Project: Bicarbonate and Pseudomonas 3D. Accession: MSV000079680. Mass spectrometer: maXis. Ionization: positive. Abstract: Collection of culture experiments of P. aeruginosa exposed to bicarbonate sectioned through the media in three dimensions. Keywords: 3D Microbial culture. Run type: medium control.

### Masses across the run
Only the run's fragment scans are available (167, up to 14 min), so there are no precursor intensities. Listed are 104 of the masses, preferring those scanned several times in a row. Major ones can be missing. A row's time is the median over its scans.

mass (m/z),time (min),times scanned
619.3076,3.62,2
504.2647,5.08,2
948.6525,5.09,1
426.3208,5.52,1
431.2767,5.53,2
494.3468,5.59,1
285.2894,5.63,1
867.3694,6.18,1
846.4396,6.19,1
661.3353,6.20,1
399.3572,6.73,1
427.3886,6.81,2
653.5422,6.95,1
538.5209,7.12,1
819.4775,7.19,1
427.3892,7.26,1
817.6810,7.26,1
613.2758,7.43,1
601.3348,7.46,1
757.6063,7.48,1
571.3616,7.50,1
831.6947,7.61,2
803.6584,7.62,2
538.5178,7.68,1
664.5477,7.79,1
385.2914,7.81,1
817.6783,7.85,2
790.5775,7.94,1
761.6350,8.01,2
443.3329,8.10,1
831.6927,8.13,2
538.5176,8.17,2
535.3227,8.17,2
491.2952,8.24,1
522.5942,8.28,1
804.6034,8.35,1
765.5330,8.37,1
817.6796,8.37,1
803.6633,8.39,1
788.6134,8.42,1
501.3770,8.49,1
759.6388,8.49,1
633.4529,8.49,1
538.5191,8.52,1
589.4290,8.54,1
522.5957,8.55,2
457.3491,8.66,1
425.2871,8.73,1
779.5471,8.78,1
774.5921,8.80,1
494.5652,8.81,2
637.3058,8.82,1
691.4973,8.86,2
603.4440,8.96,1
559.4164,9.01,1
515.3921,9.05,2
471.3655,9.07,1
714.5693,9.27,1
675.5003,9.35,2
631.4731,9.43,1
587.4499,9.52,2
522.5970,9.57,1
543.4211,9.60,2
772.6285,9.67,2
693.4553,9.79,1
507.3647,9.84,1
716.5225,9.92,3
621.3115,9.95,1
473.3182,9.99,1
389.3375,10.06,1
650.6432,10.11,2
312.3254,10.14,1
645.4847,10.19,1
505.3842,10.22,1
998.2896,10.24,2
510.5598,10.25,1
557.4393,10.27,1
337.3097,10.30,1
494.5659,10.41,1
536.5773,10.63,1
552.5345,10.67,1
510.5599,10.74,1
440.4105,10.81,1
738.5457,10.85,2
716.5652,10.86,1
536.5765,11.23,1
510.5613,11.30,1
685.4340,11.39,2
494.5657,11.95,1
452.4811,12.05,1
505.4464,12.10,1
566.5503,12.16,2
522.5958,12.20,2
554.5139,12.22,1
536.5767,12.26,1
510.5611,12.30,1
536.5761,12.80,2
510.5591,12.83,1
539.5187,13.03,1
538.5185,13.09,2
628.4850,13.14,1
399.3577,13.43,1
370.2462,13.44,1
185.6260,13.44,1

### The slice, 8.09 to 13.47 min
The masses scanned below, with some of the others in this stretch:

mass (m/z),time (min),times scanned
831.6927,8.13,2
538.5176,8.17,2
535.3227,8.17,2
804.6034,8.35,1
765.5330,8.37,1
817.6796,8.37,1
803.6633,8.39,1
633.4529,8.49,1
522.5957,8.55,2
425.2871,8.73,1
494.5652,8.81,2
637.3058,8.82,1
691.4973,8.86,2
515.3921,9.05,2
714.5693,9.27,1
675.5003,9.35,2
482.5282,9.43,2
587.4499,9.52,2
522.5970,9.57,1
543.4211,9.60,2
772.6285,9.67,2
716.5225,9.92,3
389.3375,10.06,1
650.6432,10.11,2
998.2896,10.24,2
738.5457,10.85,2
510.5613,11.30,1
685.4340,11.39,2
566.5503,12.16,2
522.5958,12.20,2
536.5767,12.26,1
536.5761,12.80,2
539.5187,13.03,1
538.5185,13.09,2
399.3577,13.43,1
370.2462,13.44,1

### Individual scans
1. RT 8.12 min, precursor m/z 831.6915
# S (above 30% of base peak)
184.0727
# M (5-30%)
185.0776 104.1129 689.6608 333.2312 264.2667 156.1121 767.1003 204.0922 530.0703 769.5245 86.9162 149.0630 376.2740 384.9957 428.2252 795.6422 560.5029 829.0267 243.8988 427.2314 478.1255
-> A weak lead: SM 42:1;O3, C47H95N2O7P, [M+H]+.
Annotated peaks: 689.6608 C42H90O4P+ (C5H6N2O3 lost); 264.2667 C18H34N+; 184.0727 C5H15NO4P+

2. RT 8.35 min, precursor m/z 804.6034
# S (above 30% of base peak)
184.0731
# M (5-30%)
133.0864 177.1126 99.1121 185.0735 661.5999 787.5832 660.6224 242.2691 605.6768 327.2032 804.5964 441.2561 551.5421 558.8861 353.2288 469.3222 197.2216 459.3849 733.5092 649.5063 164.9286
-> Fragments with one fitting formula: 133.0864 C6H13O3+. Commonly read as 133.0864 (polyethylene glycol unit), though other structures fit.

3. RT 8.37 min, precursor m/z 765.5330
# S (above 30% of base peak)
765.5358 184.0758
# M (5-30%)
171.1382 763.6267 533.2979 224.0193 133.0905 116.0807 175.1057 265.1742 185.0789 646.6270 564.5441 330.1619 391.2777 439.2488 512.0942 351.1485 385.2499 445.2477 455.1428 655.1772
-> Fragments with one fitting formula: 116.0807 C4H10N3O+.

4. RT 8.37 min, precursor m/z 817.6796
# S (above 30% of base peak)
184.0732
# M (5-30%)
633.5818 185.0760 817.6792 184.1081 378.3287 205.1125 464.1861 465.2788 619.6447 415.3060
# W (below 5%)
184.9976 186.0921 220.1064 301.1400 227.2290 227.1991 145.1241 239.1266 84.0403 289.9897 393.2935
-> Best ion formula, uncertain: C46H94N2O7P+.
Annotated peaks: 817.6792 C46H94N2O7P+ precursor; 633.5818 C41H77O4+; 619.6447 C41H83N2O+ (C5H11O6P lost); 239.1266 C13H19O4+; 227.1991 C14H27O2+; 186.0921 C12H12NO+; 184.1081 C6H19NO3P+; 184.0732 C5H15NO4P+

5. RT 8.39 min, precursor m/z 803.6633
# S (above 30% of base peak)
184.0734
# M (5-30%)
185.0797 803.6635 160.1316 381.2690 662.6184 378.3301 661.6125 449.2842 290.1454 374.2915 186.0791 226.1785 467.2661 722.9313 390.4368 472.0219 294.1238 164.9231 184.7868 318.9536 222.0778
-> Best ion formula, uncertain: C45H92N2O7P+.
Annotated peaks: 803.6635 C45H92N2O7P+ precursor; 662.6184 C39H85NO4P+ (C6H7NO3 lost); 294.1238 C15H21NO3P+; 226.1785 C13H24NO2+; 184.0734 C5H15NO4P+

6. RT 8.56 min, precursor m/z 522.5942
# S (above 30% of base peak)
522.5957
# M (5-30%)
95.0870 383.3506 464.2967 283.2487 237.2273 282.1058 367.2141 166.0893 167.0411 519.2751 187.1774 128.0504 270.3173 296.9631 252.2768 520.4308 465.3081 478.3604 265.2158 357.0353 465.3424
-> Best ion formula, uncertain: C36H76N+. A better scan would help confirm this.

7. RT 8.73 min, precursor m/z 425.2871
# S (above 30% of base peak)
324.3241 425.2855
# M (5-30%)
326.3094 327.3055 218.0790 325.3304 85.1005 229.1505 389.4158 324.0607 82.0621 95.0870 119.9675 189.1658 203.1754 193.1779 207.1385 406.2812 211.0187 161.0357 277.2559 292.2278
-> Fragments with one fitting formula: 85.1005 C6H13+.

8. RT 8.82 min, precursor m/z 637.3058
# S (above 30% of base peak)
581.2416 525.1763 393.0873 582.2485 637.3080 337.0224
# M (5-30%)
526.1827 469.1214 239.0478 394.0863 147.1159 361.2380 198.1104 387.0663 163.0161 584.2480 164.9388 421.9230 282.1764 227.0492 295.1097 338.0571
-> Best ion formula, uncertain: C33H51O8P2+.
Annotated peaks: 637.3080 C33H51O8P2+ precursor; 582.2485 C29H44O8P2+•; 581.2416 C29H43O8P2+ (C4H8 lost); 525.1763 C25H35O8P2+ (C8H16 lost); 393.0873 C15H23O8P2+; 361.2380 C22H33O4+; 337.0224 C11H15O8P2+; 163.0161 C5H8O4P+; 147.1159 C11H15+
Possible structures for C33H50O8P2 [M+H]+ (probability): CC(C)(C)c1ccc(OP2(=O)OCC3(CO2)COP(=O)(Oc2ccc(C(C)(C)C)cc2C(C)(C)C)OC3)c(C(C)(C)C)c1: 0.47; none of these: 0.53

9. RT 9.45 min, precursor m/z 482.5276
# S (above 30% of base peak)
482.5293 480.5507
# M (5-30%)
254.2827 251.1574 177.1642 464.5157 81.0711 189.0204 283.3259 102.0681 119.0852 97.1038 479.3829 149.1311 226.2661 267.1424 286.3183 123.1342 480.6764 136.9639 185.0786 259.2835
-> Neutral losses: H2O to 464.5157. Fragments with one fitting formula: 119.0852 C9H11+.

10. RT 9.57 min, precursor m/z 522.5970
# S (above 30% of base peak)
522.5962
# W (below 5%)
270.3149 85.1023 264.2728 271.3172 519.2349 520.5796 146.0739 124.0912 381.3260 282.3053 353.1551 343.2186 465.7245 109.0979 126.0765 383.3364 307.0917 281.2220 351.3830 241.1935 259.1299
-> Composition C36H76N+; not identified further.

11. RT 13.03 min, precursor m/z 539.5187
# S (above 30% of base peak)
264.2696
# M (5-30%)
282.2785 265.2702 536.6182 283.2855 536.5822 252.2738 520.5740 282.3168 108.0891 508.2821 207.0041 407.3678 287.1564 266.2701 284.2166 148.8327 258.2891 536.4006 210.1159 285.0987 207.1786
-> Best ion formula, uncertain: C34H68NO3+. The selected precursor is its M+1 isotope peak.

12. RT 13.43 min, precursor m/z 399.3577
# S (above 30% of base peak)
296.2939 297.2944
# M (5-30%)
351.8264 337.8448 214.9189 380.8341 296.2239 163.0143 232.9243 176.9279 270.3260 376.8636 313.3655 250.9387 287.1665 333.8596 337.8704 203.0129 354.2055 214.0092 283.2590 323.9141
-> Best ion formula, uncertain: C23H47N2O3+. Much of the strong signal is not assigned to this ion.

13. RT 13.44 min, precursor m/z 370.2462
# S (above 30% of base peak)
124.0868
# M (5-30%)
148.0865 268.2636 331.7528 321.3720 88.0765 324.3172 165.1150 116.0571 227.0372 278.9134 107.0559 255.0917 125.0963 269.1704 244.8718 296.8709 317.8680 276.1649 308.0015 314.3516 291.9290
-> Fragments with one fitting formula: 88.0765 C4H10NO+.

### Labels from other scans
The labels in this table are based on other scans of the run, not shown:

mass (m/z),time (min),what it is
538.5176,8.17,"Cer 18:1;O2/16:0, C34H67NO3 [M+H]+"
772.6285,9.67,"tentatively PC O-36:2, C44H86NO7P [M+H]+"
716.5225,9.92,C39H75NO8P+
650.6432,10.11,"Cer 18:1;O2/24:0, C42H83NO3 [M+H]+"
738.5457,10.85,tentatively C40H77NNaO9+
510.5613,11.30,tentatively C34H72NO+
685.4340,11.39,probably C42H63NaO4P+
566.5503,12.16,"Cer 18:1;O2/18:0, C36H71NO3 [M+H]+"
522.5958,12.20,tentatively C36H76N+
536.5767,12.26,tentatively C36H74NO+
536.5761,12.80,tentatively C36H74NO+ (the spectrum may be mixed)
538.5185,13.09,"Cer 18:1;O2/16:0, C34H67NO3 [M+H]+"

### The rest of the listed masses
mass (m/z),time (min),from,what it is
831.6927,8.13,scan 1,"tentatively SM 42:1;O3, C47H95N2O7P [M+H]+"
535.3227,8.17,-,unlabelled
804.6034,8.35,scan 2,unlabelled
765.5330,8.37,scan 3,unlabelled
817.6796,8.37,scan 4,tentatively C46H94N2O7P+
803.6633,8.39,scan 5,tentatively C45H92N2O7P+
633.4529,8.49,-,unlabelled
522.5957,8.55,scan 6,tentatively C36H76N+
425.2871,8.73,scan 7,unlabelled
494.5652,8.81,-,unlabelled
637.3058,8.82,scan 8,tentatively C33H51O8P2+
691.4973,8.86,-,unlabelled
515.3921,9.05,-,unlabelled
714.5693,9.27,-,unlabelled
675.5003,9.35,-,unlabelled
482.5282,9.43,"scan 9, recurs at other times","unlabelled (perhaps background, or a peak's tail)"
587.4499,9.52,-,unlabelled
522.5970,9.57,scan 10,probably C36H76N+
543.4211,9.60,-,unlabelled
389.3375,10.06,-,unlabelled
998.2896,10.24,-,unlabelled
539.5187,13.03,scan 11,perhaps an isotope peak of C34H68NO3+
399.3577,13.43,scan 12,tentatively C23H47N2O3+ (the spectrum may be mixed)
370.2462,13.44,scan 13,unlabelled